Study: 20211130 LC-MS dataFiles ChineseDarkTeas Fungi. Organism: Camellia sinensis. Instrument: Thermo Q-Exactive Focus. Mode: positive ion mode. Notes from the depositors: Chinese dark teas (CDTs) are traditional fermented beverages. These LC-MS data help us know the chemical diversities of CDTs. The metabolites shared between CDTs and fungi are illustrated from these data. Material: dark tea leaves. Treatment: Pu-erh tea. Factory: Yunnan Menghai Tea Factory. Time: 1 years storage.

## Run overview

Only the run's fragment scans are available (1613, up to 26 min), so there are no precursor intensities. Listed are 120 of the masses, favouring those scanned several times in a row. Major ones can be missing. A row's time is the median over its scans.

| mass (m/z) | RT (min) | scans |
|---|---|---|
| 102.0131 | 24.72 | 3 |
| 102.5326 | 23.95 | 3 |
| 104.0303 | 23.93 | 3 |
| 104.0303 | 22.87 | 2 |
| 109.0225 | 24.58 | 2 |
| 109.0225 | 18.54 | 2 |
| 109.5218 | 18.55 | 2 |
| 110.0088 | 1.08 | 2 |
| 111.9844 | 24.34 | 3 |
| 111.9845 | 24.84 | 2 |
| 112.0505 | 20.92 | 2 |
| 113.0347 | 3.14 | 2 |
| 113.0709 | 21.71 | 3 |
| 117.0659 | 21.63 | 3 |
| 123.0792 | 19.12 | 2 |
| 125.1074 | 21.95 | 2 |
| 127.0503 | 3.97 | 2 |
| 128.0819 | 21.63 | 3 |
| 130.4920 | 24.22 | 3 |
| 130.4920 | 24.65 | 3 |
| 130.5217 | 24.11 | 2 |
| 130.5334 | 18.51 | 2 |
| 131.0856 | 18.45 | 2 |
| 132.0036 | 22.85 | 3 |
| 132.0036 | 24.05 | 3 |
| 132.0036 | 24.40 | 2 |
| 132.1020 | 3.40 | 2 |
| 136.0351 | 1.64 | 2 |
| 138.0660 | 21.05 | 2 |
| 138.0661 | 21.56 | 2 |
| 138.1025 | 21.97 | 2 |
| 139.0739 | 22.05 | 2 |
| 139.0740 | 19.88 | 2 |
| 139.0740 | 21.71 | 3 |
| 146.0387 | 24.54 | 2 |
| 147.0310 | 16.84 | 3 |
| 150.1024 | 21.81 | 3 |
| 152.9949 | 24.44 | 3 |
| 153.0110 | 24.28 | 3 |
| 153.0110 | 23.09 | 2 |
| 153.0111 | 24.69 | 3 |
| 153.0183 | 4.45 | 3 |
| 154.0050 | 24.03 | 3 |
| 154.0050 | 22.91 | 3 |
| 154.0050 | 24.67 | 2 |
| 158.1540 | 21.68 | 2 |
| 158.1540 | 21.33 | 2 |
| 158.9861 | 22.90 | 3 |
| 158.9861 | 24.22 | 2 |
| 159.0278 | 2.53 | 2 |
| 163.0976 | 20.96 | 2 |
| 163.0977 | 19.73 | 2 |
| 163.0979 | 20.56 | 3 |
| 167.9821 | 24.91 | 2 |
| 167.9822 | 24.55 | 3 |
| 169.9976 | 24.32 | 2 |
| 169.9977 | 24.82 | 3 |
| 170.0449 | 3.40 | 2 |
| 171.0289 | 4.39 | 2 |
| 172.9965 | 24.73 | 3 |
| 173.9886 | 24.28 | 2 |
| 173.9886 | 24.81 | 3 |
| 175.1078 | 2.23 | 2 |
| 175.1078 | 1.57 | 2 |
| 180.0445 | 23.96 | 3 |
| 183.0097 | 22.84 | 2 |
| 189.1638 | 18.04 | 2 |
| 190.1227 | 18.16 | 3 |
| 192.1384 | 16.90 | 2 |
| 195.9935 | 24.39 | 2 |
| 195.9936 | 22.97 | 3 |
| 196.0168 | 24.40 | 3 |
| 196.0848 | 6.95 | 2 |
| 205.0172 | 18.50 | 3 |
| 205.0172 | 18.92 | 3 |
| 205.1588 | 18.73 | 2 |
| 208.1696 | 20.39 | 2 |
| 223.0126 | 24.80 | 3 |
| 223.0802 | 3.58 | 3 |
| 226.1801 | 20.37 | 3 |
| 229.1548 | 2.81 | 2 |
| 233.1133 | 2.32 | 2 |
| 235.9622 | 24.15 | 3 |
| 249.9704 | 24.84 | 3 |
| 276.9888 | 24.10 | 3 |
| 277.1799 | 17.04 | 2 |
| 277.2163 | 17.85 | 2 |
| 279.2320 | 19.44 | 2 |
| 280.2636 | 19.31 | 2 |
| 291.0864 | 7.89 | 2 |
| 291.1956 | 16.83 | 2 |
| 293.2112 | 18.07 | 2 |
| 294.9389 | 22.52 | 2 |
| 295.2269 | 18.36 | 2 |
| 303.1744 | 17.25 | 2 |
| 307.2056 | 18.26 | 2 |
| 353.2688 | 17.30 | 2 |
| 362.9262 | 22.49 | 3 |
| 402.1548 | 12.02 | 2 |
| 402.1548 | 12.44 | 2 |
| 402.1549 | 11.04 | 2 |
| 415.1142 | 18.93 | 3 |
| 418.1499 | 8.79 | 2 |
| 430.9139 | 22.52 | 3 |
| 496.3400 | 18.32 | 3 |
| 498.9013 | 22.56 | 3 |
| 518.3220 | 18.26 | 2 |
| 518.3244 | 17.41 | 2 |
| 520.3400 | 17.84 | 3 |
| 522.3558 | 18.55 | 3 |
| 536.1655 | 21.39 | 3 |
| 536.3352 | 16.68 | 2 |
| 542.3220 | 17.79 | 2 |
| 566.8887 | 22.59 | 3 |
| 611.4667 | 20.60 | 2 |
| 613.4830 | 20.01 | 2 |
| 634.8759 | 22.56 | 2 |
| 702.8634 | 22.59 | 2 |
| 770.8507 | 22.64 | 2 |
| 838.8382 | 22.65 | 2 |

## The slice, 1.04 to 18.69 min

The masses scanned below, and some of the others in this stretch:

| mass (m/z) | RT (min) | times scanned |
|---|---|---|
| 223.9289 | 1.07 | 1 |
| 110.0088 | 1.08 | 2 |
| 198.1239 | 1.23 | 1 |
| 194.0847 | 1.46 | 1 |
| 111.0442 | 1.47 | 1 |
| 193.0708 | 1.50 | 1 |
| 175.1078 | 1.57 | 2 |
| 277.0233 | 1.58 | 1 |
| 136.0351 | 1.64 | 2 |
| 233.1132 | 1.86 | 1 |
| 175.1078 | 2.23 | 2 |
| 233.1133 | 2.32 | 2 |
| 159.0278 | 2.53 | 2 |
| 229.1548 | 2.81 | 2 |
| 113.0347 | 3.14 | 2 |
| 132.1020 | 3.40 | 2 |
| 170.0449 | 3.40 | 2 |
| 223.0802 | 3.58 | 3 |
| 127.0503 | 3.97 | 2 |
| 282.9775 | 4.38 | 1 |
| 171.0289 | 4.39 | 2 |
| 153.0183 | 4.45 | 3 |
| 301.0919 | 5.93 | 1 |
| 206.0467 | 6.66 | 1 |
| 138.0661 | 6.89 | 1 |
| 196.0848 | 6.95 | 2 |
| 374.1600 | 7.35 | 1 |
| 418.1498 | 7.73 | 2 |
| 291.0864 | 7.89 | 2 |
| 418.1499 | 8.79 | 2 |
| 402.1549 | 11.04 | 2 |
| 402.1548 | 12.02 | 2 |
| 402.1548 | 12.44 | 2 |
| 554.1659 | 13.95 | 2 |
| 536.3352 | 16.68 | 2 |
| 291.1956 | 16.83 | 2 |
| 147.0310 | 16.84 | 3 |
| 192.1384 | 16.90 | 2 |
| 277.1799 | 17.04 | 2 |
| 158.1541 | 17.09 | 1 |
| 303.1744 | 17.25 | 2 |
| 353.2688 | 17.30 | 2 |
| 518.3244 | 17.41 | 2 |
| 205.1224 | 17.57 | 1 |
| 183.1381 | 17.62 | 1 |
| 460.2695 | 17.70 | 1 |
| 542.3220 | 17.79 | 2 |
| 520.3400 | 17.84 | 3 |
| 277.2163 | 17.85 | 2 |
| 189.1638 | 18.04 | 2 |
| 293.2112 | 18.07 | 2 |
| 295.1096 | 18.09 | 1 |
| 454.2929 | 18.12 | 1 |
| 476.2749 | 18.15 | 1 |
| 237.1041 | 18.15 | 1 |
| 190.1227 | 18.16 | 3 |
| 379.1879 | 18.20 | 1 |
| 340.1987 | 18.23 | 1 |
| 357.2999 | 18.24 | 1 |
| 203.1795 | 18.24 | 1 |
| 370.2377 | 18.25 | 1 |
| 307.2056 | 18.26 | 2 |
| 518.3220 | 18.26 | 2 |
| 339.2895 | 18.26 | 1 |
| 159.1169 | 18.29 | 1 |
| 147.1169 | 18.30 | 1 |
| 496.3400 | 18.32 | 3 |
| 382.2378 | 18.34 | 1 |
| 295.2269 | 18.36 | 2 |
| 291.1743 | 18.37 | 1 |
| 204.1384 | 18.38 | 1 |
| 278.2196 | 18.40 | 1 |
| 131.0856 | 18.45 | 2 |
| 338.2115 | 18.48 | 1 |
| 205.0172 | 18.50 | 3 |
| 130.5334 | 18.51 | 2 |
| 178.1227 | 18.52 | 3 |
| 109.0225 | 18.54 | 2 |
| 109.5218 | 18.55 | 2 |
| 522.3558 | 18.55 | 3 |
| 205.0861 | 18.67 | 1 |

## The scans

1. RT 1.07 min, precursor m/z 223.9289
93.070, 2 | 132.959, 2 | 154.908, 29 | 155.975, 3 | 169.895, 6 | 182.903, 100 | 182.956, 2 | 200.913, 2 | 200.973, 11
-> Reads as inorganic or metal-containing ion.

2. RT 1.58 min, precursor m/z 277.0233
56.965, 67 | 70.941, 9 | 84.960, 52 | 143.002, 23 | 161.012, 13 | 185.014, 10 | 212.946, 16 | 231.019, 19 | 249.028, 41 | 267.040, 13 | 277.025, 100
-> Likely calcium adduct ion: CaC8H13O8+.

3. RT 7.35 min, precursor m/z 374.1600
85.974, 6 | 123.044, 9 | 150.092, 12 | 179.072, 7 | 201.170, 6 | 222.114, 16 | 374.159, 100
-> Best ion formula, uncertain: C20H24NO6+.
Peak assignments: 374.159 = C20H24NO6+ precursor; 222.114 = C12H16NO3+; 150.092 = C9H12NO+; 123.044 = C7H7O2+

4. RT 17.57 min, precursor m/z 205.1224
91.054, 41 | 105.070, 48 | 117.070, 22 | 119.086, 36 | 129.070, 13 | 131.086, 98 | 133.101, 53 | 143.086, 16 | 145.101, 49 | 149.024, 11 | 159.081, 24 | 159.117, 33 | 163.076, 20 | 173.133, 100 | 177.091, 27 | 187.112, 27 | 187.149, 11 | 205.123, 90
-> Composition C13H17O2+; not identified further.
Peak assignments: 205.123 = C13H17O2+ precursor; 187.112 = C13H15O+ (loss of H2O); 177.091 = C11H13O2+ (loss of C2H4); 163.076 = C10H11O2+ (loss of C3H6); 159.117 = C12H15+ (loss of CH2O2); 159.081 = C11H11O+ (loss of C2H6O); 145.101 = C11H13+ (loss of C2H4O2); 143.086 = C11H11+ (loss of C2H6O2); 133.101 = C10H13+ (loss of C3H4O2); 131.086 = C10H11+ (loss of C3H6O2); 129.070 = C10H9+ (loss of C3H8O2); 119.086 = C9H11+ (loss of C4H6O2); 117.070 = C9H9+ (loss of C4H8O2); 105.070 = C8H9+; 91.054 = C7H7+

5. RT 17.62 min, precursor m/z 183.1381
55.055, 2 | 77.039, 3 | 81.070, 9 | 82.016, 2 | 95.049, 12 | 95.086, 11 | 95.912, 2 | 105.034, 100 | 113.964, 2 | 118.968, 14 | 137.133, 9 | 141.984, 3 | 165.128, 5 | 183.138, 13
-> Best ion formula, uncertain: C11H19O2+. Some main peaks are unassigned, so the spectrum may be mixed.

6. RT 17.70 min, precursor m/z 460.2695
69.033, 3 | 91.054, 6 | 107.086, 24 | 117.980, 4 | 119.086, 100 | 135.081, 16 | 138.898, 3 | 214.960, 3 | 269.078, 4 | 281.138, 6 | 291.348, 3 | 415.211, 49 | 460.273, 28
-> Ranked ion formulas (unconfirmed): C26H38NO6+, score 0.87. If C26H38NO6+: assigned ions: 415.211 C24H31O6+, 281.138 C15H21O5+, 135.081 C9H11O+, 119.086 C9H11+, 107.086 C8H11+, 91.054 C7H7+. Mass differences fit C2H7N to 415.211.

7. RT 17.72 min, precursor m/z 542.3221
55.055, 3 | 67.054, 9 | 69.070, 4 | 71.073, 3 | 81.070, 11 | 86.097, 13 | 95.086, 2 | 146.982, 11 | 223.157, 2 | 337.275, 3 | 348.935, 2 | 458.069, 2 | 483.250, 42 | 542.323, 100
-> Likely the lipid LPC 18:2 (C26H50NO7P, [M+Na]+).
Peak assignments: 542.323 = C26H50NNaO7P+ precursor; 483.250 = C23H41NaO7P+ (loss of C3H9N); 337.275 = C21H37O3+; 146.982 = C2H5NaO4P+; 95.086 = C7H11+; 86.097 = C5H12N+; 81.070 = C6H9+; 69.070 = C5H9+; 67.054 = C5H7+; 55.055 = C4H7+

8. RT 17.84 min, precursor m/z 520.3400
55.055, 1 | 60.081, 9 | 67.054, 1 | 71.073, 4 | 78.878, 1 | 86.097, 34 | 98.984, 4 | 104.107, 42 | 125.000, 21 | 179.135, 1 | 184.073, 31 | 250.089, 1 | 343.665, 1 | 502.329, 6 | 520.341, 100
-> Comes out with scan 7, and together they fit one molecule, C26H50NO7P, as [M+Na]+ there and [M+H]+ here. Fragments are those of a lysophosphatidylcholine. Mass fits LPC 18:2, C26H50NO7P, as [M+H]+.
Peak assignments: 520.341 = C26H51NO7P+ precursor; 502.329 = C26H49NO6P+ (loss of H2O); 184.073 = C5H15NO4P+; 125.000 = C2H6O4P+; 104.107 = C5H14NO+; 98.984 = H4O4P+; 86.097 = C5H12N+; 60.081 = C3H10N+

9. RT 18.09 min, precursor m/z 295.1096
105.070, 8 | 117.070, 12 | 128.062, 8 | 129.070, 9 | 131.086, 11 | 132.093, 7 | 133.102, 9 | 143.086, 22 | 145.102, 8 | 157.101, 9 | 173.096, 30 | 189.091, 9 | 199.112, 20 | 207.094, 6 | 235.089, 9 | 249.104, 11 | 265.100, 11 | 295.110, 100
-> Best ion formula, uncertain: C16H20ClO3+.
Peak assignments: 295.110 = C16H20ClO3+ precursor; 265.100 = C15H18ClO2+ (loss of CH2O); 249.104 = C15H18ClO+ (loss of CH2O2); 235.089 = C14H16ClO+ (loss of C2H4O2); 207.094 = C13H16Cl+ (loss of C3H4O3); 199.112 = C14H15O+ (loss of C2H5ClO2); 189.091 = C12H13O2+; 173.096 = C12H13O+; 157.101 = C12H13+; 145.102 = C11H13+; 143.086 = C11H11+; 133.102 = C10H13+; 132.093 = C10H12+•; 131.086 = C10H11+; 129.070 = C10H9+; 128.062 = C10H8+•; 117.070 = C9H9+; 105.070 = C8H9+

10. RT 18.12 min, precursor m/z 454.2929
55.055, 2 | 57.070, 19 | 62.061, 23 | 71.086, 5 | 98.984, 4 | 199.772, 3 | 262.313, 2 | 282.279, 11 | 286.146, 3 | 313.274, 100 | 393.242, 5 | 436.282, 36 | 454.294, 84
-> Fragments are those of a lysophosphatidylethanolamine. Mass fits LPE 16:0, C21H44NO7P, as [M+H]+.
Peak assignments: 454.294 = C21H45NO7P+ precursor; 436.282 = C21H43NO6P+ (loss of H2O); 313.274 = C19H37O3+; 282.279 = C18H36NO+; 71.086 = C5H11+; 62.061 = C2H8NO+; 57.070 = C4H9+

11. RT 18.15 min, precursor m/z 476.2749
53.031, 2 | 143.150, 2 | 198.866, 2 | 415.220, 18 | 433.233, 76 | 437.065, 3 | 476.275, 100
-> Elutes with scan 10, and the two masses fit one molecule, C21H44NO7P, as [M+H]+ there and [M+Na]+ here. Likely the lipid LPE 16:0 (C21H44NO7P, [M+Na]+).
Peak assignments: 476.275 = C21H44NNaO7P+ precursor; 433.233 = C19H39NaO7P+ (loss of C2H5N)

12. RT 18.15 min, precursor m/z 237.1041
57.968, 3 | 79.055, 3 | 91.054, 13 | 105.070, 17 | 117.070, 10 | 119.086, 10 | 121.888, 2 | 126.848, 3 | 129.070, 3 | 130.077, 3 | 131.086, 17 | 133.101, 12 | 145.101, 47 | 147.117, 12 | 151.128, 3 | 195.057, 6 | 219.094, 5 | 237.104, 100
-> Ranked ion formulas (unconfirmed): C14H18ClO+, score 0.73. If C14H18ClO+: fragment formulas: 219.094 C14H16Cl+, 195.057 C11H12ClO+, 147.117 C11H15+, 145.101 C11H13+, 133.101 C10H13+, 131.086 C10H11+, 129.070 C10H9+, 119.086 C9H11+, 117.070 C9H9+, 105.070 C8H9+, 91.054 C7H7+, 79.055 C6H7+. Mass differences fit H2O to 219.094, C3H6 to 195.057.

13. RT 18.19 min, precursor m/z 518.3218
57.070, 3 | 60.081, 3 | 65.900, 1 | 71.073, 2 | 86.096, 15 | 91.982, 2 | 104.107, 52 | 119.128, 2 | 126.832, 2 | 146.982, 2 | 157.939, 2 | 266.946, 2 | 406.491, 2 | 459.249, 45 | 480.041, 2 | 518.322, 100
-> Likely the lipid LPC 16:0 (C24H50NO7P, [M+Na]+).
Peak assignments: 518.322 = C24H50NNaO7P+ precursor; 459.249 = C21H41NaO7P+ (loss of C3H9N); 104.107 = C5H14NO+; 86.096 = C5H12N+; 60.081 = C3H10N+; 57.070 = C4H9+

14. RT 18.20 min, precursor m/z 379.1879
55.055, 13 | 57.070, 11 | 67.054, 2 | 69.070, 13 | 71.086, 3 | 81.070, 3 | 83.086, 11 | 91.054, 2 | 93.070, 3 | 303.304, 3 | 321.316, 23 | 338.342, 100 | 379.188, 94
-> Best ion formula, uncertain: C22H28NaO4+. Another ion of the same compound would help confirm this.

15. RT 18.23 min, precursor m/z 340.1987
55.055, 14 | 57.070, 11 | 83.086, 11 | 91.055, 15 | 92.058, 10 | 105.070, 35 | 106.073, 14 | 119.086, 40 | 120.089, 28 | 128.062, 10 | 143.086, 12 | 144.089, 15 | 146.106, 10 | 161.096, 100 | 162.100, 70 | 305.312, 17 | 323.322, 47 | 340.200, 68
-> By mass alone: 161.096 C11H13O+, 143.086 C11H11+, 119.086 C9H11+, 105.070 C8H9+, 91.055 C7H7+, 83.086 C6H11+, 57.070 C4H9+, 55.055 C4H7+.

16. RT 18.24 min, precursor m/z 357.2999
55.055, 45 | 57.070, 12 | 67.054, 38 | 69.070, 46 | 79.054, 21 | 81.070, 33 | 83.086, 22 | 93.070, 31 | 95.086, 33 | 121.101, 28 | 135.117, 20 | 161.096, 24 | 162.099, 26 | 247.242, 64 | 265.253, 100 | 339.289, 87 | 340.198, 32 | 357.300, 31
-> [M+H]+ of MG 18:1, C21H40O4.
Peak assignments: 357.300 = C21H41O4+ precursor; 339.289 = C21H39O3+ (loss of H2O); 265.253 = C18H33O+ (loss of C3H8O3); 247.242 = C18H31+; 161.096 = C11H13O+; 135.117 = C10H15+; 121.101 = C9H13+; 95.086 = C7H11+; 93.070 = C7H9+; 83.086 = C6H11+; 81.070 = C6H9+; 79.054 = C6H7+; 69.070 = C5H9+; 67.054 = C5H7+; 57.070 = C4H9+; 55.055 = C4H7+

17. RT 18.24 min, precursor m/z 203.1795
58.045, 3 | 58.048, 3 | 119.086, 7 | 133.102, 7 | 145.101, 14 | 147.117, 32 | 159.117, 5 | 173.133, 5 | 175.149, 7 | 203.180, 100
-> Tentatively 2,6-di-tert-butyl-4-methylphenol, Cc1cc(C(C)(C)C)c(O)c(C(C)(C)C)c1 (C15H24O, [M+H-H2O]+).
Peak assignments: 203.180 = C15H23+ precursor; 175.149 = C13H19+ (loss of C2H4); 173.133 = C13H17+ (loss of C2H6); 159.117 = C12H15+ (loss of C3H8); 147.117 = C11H15+ (loss of C4H8); 145.101 = C11H13+ (loss of C4H10); 133.102 = C10H13+ (loss of C5H10); 119.086 = C9H11+ (loss of C6H12)
Candidates for C15H24O [M+H-H2O]+, with the chance of each: 0.55 2,6-di-tert-butyl-4-methylphenol, Cc1cc(C(C)(C)C)c(O)c(C(C)(C)C)c1; 0.45 none of these

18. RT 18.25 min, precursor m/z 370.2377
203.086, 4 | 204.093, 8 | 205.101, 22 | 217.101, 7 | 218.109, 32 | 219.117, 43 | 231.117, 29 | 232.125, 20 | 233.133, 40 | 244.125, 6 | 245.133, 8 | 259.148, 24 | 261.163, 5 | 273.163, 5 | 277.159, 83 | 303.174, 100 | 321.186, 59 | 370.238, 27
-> Likely formula C23H28O3 ([M+NH4]+, ion C23H32NO3+).
Peak assignments: 370.238 = C23H32NO3+ precursor; 321.186 = C22H25O2+; 303.174 = C22H23O+; 277.159 = C20H21O+; 273.163 = C21H21+; 259.148 = C20H19+; 203.086 = C16H11+

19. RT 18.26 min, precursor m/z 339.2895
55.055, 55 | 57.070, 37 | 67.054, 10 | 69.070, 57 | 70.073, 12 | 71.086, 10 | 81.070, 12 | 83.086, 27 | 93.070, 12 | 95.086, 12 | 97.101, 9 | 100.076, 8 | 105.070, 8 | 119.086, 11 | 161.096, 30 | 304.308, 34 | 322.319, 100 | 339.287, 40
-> Appears at about the same time as scan 16, and the two masses fit one molecule, C21H40O4, as [M+H]+ there and [M+H-H2O]+ here. That would make the ion C21H39O3+.
Peak assignments: 339.287 = C21H39O3+ precursor; 161.096 = C11H13O+; 119.086 = C9H11+; 105.070 = C8H9+; 97.101 = C7H13+; 95.086 = C7H11+; 93.070 = C7H9+; 83.086 = C6H11+; 81.070 = C6H9+; 71.086 = C5H11+; 69.070 = C5H9+; 67.054 = C5H7+; 57.070 = C4H9+; 55.055 = C4H7+

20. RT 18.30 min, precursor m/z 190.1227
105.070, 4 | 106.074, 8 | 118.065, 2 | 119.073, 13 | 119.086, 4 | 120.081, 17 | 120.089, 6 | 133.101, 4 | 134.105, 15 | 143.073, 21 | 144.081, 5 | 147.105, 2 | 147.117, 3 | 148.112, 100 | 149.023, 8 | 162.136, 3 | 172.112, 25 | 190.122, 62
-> Likely formula C12H15NO ([M+H]+, ion C12H16NO+).
Peak assignments: 190.122 = C12H16NO+ precursor; 172.112 = C12H14N+ (loss of H2O); 148.112 = C10H14N+ (loss of C2H2O); 144.081 = C10H10N+ (loss of C2H6O); 143.073 = C10H9N+•; 133.101 = C10H13+ (loss of C2H3NO); 120.081 = C8H10N+ (loss of C4H6O); 119.073 = C8H9N+•

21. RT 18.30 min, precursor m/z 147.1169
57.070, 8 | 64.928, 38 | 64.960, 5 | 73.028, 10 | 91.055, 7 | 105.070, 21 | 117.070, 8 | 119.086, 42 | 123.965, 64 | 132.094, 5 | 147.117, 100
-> Composition C11H15+; not identified further.

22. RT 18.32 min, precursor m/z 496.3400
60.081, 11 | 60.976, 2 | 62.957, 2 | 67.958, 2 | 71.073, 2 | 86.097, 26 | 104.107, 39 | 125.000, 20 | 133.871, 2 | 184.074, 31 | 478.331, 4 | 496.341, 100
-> Elutes with scan 13, and together they fit one molecule, C24H50NO7P, as [M+Na]+ there and [M+H]+ here. LPC 16:0, C24H50NO7P, [M+H]+; lysophosphatidylcholine by its class-specific fragments.
Peak assignments: 496.341 = C24H51NO7P+ precursor; 478.331 = C24H49NO6P+ (loss of H2O); 184.074 = C5H15NO4P+; 125.000 = C2H6O4P+; 104.107 = C5H14NO+; 86.097 = C5H12N+; 60.081 = C3H10N+

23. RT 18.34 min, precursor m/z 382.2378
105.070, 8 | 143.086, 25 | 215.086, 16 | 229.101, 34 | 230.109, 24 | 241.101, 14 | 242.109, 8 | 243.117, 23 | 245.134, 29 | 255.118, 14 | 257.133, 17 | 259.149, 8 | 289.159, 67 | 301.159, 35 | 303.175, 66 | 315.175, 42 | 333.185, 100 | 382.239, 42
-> Best ion formula, uncertain: C24H32NO3+.
Peak assignments: 382.239 = C24H32NO3+ precursor; 333.185 = C23H25O2+; 315.175 = C23H23O+; 303.175 = C22H23O+; 301.159 = C22H21O+; 289.159 = C21H21O+; 143.086 = C11H11+; 105.070 = C8H9+

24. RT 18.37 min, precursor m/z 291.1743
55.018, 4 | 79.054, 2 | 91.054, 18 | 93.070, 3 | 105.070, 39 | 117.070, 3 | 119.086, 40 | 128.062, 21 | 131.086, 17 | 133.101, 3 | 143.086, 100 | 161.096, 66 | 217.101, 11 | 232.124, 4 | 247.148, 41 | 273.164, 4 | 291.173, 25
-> Best ion formula, uncertain: C21H23O+.
Peak assignments: 291.173 = C21H23O+ precursor; 273.164 = C21H21+ (loss of H2O); 247.148 = C19H19+ (loss of C2H4O); 217.101 = C17H13+ (loss of C4H10O); 161.096 = C11H13O+; 143.086 = C11H11+; 131.086 = C10H11+; 128.062 = C10H8+•; 119.086 = C9H11+; 105.070 = C8H9+; 91.054 = C7H7+; 55.018 = C3H3O+

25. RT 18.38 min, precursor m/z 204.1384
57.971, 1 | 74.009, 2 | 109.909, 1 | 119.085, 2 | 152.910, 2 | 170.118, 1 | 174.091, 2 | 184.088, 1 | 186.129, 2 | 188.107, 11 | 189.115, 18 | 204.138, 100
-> Likely formula C13H17NO ([M+H]+, ion C13H18NO+). A better scan would help confirm this.
Peak assignments: 204.138 = C13H18NO+ precursor; 189.115 = C12H15NO+•; 188.107 = C12H14NO+ (loss of CH4); 186.129 = C13H16N+ (loss of H2O); 174.091 = C11H12NO+ (loss of C2H6); 119.085 = C9H11+ (loss of C4H7NO)

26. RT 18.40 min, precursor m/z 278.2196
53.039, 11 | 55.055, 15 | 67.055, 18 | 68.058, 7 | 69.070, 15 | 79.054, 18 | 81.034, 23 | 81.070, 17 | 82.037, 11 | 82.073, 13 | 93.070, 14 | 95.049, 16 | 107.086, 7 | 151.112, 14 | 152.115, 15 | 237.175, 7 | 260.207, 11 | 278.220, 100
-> Likely the lipid FA 18:4 (C18H28O2, [M+H]+). What was isolated is the M+1 isotope of that ion.

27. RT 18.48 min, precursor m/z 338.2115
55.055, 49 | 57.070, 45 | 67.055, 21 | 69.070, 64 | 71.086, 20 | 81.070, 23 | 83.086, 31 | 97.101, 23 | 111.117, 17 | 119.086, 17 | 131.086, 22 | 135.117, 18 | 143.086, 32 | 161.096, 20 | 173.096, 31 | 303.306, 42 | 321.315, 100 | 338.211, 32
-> By mass alone: 143.086 C11H11+, 135.117 C10H15+, 131.086 C10H11+, 119.086 C9H11+, 111.117 C8H15+, 97.101 C7H13+, 83.086 C6H11+, 81.070 C6H9+, 71.086 C5H11+, 69.070 C5H9+, 67.055 C5H7+, 57.070 C4H9+, 55.055 C4H7+.

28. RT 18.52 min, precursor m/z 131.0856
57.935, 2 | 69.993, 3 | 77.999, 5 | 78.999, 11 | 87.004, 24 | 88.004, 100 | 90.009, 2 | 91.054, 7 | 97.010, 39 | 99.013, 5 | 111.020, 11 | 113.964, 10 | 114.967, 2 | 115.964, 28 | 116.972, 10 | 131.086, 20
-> Best ion formula, uncertain: C10H11+. Some main peaks are unassigned, so the spectrum may be mixed.

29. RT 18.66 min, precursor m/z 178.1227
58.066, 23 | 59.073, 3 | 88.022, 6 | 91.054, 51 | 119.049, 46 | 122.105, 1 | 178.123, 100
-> Tentatively trimethyl(phenacyl)azanium, C[N+](C)(C)CC(=O)c1ccccc1 (C11H16NO, [M]+).
Peak assignments: 178.123 = C11H16NO+ precursor; 119.049 = C8H7O+ (loss of C3H9N); 91.054 = C7H7+ (loss of C4H9NO); 58.066 = C3H8N+
Candidates for C11H16NO [M]+, with the chance of each: 0.51 trimethyl(phenacyl)azanium, C[N+](C)(C)CC(=O)c1ccccc1; 0.49 none of these

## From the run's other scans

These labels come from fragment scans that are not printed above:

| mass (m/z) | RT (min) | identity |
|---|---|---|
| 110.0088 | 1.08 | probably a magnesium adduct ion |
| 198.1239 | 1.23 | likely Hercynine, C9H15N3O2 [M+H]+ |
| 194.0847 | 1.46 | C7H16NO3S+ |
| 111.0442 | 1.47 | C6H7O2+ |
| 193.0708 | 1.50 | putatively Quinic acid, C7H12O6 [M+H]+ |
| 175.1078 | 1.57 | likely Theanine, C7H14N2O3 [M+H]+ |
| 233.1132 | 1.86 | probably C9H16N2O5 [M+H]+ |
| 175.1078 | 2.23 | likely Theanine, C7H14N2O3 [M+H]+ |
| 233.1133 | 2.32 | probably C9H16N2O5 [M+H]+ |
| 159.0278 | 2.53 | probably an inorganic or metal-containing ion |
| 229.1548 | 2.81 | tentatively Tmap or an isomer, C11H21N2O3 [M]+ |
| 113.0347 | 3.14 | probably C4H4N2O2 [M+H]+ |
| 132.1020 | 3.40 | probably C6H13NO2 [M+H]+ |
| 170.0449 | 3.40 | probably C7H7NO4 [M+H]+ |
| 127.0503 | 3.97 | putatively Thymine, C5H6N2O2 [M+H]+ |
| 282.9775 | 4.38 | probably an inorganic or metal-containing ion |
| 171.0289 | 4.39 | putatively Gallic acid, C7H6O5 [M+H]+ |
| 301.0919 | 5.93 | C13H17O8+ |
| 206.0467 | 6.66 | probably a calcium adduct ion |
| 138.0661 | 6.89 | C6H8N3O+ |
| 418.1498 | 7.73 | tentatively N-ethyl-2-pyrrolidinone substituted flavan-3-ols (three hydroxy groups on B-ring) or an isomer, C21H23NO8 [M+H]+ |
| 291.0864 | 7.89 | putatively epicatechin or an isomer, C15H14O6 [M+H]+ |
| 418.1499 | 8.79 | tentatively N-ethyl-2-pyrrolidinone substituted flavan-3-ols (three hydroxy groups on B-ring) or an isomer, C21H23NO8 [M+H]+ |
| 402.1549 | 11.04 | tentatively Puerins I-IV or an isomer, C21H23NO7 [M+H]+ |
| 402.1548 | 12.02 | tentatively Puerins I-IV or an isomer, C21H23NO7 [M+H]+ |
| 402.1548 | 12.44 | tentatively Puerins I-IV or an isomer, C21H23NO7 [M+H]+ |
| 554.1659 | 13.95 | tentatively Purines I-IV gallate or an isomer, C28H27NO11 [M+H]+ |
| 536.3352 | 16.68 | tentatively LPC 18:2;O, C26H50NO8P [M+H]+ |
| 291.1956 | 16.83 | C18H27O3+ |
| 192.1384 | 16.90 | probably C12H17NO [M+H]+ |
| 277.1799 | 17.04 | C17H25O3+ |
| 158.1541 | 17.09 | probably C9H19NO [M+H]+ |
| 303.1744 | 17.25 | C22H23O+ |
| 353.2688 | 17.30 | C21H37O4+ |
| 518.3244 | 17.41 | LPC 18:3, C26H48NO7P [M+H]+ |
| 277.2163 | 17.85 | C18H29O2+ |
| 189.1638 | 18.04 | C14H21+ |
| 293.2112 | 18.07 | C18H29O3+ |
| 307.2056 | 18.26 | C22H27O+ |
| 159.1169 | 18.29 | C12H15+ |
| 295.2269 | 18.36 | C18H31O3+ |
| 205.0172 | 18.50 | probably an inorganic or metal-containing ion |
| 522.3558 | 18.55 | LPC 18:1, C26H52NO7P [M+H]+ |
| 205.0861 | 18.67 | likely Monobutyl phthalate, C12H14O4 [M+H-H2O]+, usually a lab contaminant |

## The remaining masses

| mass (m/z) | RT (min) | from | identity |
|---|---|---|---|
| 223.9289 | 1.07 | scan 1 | probably an inorganic or metal-containing ion |
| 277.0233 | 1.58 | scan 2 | probably a calcium adduct ion |
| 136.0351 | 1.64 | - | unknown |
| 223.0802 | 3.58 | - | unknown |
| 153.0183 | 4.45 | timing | probably [M+H-H2O]+ of the molecule that gives 171.0289 (putatively Gallic acid) |
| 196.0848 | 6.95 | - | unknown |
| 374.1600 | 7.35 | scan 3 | tentatively C20H24NO6+ |
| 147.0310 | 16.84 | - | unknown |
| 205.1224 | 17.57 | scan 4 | C13H17O2+ |
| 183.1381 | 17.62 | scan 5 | tentatively C11H19O2+ (the spectrum may be mixed) |
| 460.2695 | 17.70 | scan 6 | unknown |
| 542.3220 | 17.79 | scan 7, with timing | probably [M+Na]+ of the molecule that gives 520.3400 (LPC 18:2) |
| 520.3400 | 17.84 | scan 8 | LPC 18:2, C26H50NO7P [M+H]+ |
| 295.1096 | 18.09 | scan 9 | tentatively C16H20ClO3+ |
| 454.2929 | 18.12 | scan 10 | LPE 16:0, C21H44NO7P [M+H]+ |
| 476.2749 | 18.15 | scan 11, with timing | probably [M+Na]+ of the molecule that gives 454.2929 (LPE 16:0) |
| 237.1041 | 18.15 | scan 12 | unknown |
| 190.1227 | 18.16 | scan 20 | probably C12H15NO [M+H]+ |
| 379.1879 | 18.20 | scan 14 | tentatively C22H28NaO4+ |
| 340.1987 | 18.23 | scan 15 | unknown |
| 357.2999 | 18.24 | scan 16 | MG 18:1, C21H40O4 [M+H]+ |
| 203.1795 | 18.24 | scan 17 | tentatively 2,6-di-tert-butyl-4-methylphenol, C15H24O [M+H-H2O]+, usually a lab contaminant |
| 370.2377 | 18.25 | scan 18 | probably C23H28O3 [M+NH4]+ |
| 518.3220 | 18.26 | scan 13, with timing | probably [M+Na]+ of the molecule that gives 496.3400 (LPC 16:0) |
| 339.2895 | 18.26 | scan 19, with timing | probably [M+H-H2O]+ of the molecule that gives 357.2999 (MG 18:1) |
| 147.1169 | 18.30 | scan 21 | probably C11H15+ |
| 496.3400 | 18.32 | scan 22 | LPC 16:0, C24H50NO7P [M+H]+ |
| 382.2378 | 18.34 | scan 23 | tentatively C24H32NO3+ |
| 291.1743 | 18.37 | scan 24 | tentatively C21H23O+ |
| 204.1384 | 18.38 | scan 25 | probably C13H17NO [M+H]+ |
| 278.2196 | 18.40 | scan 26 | perhaps an isotope peak of C18H29O2+ |
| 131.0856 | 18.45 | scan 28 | tentatively C10H11+ (the spectrum may be mixed) |
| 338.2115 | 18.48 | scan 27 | unknown |
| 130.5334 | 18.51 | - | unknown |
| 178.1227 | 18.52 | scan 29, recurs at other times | tentatively trimethyl(phenacyl)azanium, C11H16NO [M]+ (perhaps background, or a peak's tail) |
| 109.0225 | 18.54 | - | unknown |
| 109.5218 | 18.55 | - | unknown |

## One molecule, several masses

- At 4.39 min, 2 masses probably come from one molecule, putatively Gallic acid (C7H6O5): 171.0289 [M+H]+ and 153.0183 [M+H-H2O]+.
- At 17.84 min, 2 masses probably come from one molecule, LPC 18:2 (C26H50NO7P): 520.3400 [M+H]+ and 542.3220 [M+Na]+.
- At 18.12 min, 2 masses probably come from one molecule, LPE 16:0 (C21H44NO7P): 454.2929 [M+H]+ and 476.2749 [M+Na]+.
- At 18.24 min, 2 masses probably come from one molecule, MG 18:1 (C21H40O4): 357.2999 [M+H]+ and 339.2895 [M+H-H2O]+.
- At 18.32 min, 2 masses probably come from one molecule, LPC 16:0 (C24H50NO7P): 496.3400 [M+H]+ and 518.3220 [M+Na]+.